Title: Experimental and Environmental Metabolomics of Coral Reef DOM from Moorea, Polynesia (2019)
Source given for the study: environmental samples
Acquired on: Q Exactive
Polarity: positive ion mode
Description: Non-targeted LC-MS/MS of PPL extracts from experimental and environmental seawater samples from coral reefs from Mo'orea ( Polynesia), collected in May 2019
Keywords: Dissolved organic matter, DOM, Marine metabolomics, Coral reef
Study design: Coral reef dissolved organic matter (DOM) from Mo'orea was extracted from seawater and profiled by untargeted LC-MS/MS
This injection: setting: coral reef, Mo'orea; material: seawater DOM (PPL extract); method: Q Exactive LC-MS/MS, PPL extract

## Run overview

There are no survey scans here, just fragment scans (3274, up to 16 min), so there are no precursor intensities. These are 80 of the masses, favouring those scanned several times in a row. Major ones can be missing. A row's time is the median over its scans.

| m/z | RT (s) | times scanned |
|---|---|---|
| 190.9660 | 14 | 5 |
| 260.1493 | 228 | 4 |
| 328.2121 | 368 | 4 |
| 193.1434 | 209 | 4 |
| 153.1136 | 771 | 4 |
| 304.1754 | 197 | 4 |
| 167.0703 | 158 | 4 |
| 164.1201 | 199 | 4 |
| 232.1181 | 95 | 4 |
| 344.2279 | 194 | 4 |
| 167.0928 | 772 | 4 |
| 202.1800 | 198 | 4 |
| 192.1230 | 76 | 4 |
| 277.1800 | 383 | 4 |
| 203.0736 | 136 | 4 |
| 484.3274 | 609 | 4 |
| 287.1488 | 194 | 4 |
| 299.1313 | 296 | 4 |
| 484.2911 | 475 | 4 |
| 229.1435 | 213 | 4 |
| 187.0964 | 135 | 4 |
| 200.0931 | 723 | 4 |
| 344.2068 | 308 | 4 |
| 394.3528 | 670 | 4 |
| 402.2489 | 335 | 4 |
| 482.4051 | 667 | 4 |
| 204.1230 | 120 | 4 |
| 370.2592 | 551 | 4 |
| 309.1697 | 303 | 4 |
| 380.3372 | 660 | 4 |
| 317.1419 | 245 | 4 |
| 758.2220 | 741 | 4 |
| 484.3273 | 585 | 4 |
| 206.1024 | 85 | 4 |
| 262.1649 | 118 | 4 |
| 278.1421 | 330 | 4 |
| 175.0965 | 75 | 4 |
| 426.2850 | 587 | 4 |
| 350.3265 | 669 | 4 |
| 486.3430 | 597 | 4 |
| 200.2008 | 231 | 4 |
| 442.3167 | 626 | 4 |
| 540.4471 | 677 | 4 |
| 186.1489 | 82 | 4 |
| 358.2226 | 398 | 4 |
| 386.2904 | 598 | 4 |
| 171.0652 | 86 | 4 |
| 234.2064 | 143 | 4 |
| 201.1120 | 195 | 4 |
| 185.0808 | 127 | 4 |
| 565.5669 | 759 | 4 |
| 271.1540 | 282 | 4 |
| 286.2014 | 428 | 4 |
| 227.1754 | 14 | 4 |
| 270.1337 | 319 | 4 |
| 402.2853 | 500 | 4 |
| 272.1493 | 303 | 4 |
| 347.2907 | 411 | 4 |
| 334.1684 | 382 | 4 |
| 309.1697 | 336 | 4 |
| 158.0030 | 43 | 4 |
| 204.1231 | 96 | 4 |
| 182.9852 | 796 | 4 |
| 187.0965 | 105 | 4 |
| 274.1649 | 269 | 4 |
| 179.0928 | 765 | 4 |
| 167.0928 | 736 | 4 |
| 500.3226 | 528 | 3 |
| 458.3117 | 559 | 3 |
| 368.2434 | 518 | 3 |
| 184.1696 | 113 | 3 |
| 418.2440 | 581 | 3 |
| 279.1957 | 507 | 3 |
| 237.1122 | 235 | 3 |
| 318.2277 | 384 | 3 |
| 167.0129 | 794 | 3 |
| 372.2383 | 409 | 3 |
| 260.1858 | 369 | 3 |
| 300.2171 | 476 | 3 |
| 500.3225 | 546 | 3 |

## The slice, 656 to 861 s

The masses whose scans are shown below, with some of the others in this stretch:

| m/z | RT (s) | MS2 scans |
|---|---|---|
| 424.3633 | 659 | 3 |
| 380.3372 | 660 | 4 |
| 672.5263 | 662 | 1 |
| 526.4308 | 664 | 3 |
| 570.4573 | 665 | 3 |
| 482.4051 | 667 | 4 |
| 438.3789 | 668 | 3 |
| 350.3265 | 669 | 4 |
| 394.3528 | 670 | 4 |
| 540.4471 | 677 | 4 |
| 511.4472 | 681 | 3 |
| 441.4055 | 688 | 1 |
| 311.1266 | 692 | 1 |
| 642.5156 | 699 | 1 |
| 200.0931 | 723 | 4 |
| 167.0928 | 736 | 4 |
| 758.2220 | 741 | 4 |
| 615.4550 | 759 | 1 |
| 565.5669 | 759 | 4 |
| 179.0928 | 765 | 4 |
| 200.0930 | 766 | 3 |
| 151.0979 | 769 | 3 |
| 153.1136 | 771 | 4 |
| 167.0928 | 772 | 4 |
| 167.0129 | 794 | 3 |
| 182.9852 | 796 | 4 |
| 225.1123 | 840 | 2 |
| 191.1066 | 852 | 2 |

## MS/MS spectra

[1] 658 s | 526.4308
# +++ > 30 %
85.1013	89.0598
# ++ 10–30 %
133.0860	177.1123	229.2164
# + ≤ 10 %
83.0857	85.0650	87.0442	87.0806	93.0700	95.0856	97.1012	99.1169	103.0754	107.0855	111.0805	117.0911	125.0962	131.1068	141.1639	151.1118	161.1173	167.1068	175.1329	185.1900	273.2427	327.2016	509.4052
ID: C27H60NO8+; most likely C27H56O8 as [M+NH4]+. No structure assigned. Estimated probability 0.90. Class: Organooxygen compounds. A better scan would help confirm this.
Possible structures for C27H56O8 [M+NH4]+ (probability): CCCCCCCCCCOCCOCCOCCOCCOCCOCCOCCOC(C)C, p=0.10 | not listed, p=0.90
Fragment ions: 83.0857 C6H11+ | 85.1013 C6H13+ | 87.0442 C4H7O2+ | 99.1169 C7H15+ | 117.0911 C6H13O2+ | 131.1068 C7H15O2+ | 229.2164 C14H29O2+ | 273.2427 C16H33O3+ | 327.2016 C14H31O8+ loss of C13H29N | 509.4052 C27H57O8+ loss of NH3

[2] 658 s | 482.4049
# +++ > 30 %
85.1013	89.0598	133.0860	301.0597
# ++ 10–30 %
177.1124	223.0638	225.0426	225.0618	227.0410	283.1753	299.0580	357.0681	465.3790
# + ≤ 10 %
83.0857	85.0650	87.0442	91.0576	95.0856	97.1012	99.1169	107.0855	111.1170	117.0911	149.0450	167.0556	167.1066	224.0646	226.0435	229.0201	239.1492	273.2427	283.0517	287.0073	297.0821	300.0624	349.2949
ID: C25H56NO7+; most likely C25H52O7 as [M+NH4]+. No structure assigned. Estimated probability 0.90. Class: Organooxygen compounds.
Fragment ions: 83.0857 C6H11+ | 85.0650 C5H9O+ | 85.1013 C6H13+ | 87.0442 C4H7O2+ | 99.1169 C7H15+ | 107.0855 C8H11+ | 111.1170 C8H15+ | 117.0911 C6H13O2+ | 149.0450 C5H9O5+ | 167.0556 C5H11O6+ | 283.1753 C12H27O7+ loss of C13H29N | 465.3790 C25H53O7+ loss of NH3

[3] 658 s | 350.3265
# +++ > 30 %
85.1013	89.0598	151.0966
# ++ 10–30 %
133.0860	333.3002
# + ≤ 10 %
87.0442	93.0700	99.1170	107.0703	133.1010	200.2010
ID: Tentatively 2-[2-(2-tridecoxyethoxy)ethoxy]ethanol, CCCCCCCCCCCCCOCCOCCOCCO or a related isomer (C19H40O4, [M+NH4]+). Estimated probability 0.57. Class: Organooxygen compounds.
Fragment ions: 85.1013 C6H13+ | 93.0700 C7H9+ | 107.0703 C4H11O3+ | 333.3002 C19H41O4+ loss of NH3

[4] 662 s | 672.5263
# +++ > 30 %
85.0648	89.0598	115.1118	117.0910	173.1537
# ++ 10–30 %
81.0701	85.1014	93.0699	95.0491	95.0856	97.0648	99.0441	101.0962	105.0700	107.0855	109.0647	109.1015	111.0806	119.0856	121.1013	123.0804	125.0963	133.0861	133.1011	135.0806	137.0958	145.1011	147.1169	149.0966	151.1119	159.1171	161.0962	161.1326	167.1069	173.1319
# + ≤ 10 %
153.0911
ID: C34H74NO11+; most likely C34H70O11 as [M+NH4]+. No structure assigned. A better scan would help confirm this. Estimated probability 0.88.
Fragment ions: 81.0701 C6H9+ | 85.0648 C5H9O+ | 85.1014 C6H13+ | 89.0598 C4H9O2+ | 93.0699 C7H9+ | 95.0491 C6H7O+ | 95.0856 C7H11+ | 97.0648 C6H9O+ | 99.0441 C5H7O2+ | 101.0962 C6H13O+ | 105.0700 C8H9+ | 107.0855 C8H11+ | 109.0647 C7H9O+ | 109.1015 C8H13+ | 111.0806 C7H11O+ | 115.1118 C7H15O+ | 117.0910 C6H13O2+ | 119.0856 C9H11+ | 161.0962 C11H13O+ | 161.1326 C12H17+ | 173.1319 C13H17+ | 173.1537 C10H21O2+

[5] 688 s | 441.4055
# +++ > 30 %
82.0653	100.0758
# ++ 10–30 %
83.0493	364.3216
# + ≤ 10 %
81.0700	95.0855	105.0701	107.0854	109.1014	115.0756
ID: Best ion formula, uncertain: C26H53N2O3+. Estimated probability 0.59.
Fragment ions: 82.0653 C5H8N+ | 83.0493 C5H7O+ | 100.0758 C5H10NO+ | 115.0756 C6H11O2+ | 364.3216 C23H42NO2+

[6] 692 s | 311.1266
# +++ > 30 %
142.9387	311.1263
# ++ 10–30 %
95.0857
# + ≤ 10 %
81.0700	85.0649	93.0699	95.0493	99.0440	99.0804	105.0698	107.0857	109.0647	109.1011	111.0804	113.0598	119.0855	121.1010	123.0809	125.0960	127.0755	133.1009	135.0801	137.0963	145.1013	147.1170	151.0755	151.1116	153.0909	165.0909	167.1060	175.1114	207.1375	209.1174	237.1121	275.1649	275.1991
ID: Small ions: 151.0755 C9H11O2+, 119.0855 C9H11+, 113.0598 C6H9O2+, 111.0804 C7H11O+, 109.1011 C8H13+, 109.0647 C7H9O+, 107.0857 C8H11+, 105.0698 C8H9+, 99.0804 C6H11O+, 99.0440 C5H7O2+, 95.0857 C7H11+, 95.0493 C6H7O+, 93.0699 C7H9+, 85.0649 C5H9O+, 81.0700 C6H9+. Tentative formulas, best first: C13H28O2PS2+ 0.09. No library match.

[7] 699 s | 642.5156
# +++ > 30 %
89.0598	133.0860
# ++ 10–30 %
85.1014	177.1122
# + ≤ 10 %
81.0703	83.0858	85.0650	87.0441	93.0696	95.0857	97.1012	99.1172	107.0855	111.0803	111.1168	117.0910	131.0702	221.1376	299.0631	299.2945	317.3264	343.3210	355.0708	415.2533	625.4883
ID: Tentatively CCCCCCCCCCCCCCCOCCOCCOCCOCCOCCOCCOCCOCCOCCO or a related isomer (C33H68O10, [M+NH4]+). Estimated probability 0.50. Class: Organooxygen compounds.
Fragment ions: 83.0858 C6H11+ | 85.1014 C6H13+ | 87.0441 C4H7O2+ | 89.0598 C4H9O2+ | 97.1012 C7H13+ | 111.1168 C8H15+ | 117.0910 C6H13O2+ | 177.1122 C8H17O4+

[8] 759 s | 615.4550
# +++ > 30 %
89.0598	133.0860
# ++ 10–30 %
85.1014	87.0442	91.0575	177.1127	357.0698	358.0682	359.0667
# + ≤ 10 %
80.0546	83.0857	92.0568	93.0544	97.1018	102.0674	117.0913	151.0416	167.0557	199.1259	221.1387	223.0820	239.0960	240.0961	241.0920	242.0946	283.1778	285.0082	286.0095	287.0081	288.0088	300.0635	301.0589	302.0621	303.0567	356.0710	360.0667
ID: Small ions: 117.0913 C6H13O2+, 93.0544 C3H9O3+, 89.0598 C4H9O2+, 87.0442 C4H7O2+, 85.1014 C6H13+. Possible markers: 89.0598 (polyethylene glycol unit). No formula scored well. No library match.

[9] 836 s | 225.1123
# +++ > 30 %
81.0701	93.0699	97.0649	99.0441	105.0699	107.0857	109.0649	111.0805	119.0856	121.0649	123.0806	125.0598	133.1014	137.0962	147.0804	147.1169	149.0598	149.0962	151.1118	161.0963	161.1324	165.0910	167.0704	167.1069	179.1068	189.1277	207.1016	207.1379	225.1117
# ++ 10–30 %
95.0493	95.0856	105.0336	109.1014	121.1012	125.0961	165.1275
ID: Composition C12H17O4+; not identified further. Estimated probability 1.00.
Fragment ions: 81.0701 C6H9+ loss of C6H8O4 | 93.0699 C7H9+ loss of C5H8O4 | 95.0493 C6H7O+ loss of C6H10O3 | 95.0856 C7H11+ loss of C5H6O4 | 97.0649 C6H9O+ loss of C6H8O3 | 99.0441 C5H7O2+ loss of C7H10O2 | 105.0336 C7H5O+ loss of C5H12O3 | 105.0699 C8H9+ loss of C4H8O4 | 107.0857 C8H11+ loss of C4H6O4 | 109.0649 C7H9O+ loss of C5H8O3 | 109.1014 C8H13+ loss of C4H4O4 | 111.0805 C7H11O+ loss of C5H6O3 | 119.0856 C9H11+ loss of C3H6O4 | 125.0598 C7H9O2+ loss of C5H8O2 | 147.0804 C10H11O+ loss of C2H6O3 | 149.0598 C9H9O2+ loss of C3H8O2 | 161.0963 C11H13O+ loss of CH2O2 + H2O | 167.0704 C9H11O3+ loss of C3H6O | 179.1068 C11H15O2+ loss of CH2O2 | 207.1016 C12H15O3+ loss of H2O | 225.1117 C12H17O4+ precursor

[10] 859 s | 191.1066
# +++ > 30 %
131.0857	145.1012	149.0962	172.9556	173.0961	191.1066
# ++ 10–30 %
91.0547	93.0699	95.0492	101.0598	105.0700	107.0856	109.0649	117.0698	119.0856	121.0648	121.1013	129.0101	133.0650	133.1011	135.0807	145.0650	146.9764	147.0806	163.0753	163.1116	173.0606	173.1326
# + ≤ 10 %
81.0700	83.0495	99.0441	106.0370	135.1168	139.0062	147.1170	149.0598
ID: Composition C12H15O2+; not identified further. Estimated probability 1.00.
Fragment ions: 81.0700 C6H9+ loss of C6H6O2 | 83.0495 C5H7O+ loss of C7H8O | 91.0547 C7H7+ loss of C5H8O2 | 93.0699 C7H9+ loss of C5H6O2 | 95.0492 C6H7O+ loss of C6H8O | 99.0441 C5H7O2+ loss of C7H8 | 101.0598 C5H9O2+ loss of C7H6 | 105.0700 C8H9+ loss of C4H6O2 | 107.0856 C8H11+ loss of C4H4O2 | 109.0649 C7H9O+ loss of C5H6O | 117.0698 C9H9+ loss of C3H6O2 | 119.0856 C9H11+ loss of C3H4O2 | 133.0650 C9H9O+ loss of C3H6O | 135.1168 C10H15+ loss of C2O2 | 145.0650 C10H9O+ loss of C2H6O | 147.0806 C10H11O+ loss of C2H4O | 149.0598 C9H9O2+ loss of C3H6 | 163.0753 C10H11O2+ loss of C2H4 | 163.1116 C11H15O+ loss of CO | 173.0961 C12H13O+ loss of H2O | 191.1066 C12H15O2+ precursor

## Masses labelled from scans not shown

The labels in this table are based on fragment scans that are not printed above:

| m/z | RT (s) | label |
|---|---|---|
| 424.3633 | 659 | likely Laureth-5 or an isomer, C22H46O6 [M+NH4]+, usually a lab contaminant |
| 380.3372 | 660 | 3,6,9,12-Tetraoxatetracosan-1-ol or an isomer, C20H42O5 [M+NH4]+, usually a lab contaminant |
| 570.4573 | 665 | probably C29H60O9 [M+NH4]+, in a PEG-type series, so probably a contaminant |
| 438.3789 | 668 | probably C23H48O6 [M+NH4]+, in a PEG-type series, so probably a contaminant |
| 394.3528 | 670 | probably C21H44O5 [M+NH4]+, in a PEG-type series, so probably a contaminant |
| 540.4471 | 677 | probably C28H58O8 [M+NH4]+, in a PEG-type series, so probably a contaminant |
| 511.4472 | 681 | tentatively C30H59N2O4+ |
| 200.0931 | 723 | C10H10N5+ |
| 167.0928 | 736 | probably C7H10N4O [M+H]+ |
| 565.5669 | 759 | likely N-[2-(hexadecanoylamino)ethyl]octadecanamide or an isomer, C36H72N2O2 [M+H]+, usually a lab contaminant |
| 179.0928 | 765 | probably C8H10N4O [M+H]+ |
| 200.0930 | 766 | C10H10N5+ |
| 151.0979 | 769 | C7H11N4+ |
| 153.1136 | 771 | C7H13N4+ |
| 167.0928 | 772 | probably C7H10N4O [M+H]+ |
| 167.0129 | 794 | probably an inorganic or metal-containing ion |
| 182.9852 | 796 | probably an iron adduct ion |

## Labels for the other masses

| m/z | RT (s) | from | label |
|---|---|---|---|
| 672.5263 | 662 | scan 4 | probably C34H70O11 [M+NH4]+, in a PEG-type series, so probably a contaminant |
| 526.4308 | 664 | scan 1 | probably C27H56O8 [M+NH4]+, in a PEG-type series, so probably a contaminant |
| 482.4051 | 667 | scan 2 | probably C25H52O7 [M+NH4]+, in a PEG-type series, so probably a contaminant |
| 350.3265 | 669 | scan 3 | tentatively 2-[2-(2-tridecoxyethoxy)ethoxy]ethanol or an isomer, C19H40O4 [M+NH4]+, usually a lab contaminant |
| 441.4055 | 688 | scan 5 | tentatively C26H53N2O3+ |
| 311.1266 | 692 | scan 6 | no label |
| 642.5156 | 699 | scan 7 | tentatively CCCCCCCCCCCCCCCOCCOCCOCCOCCOCCOCCOCCOCCOCCO or an isomer, C33H68O10 [M+NH4]+, usually a lab contaminant |
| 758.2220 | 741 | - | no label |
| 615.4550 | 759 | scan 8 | no label |
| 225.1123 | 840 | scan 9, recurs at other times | C12H17O4+ (perhaps background, or a peak's tail) |
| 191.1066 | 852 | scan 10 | C12H15O2+ |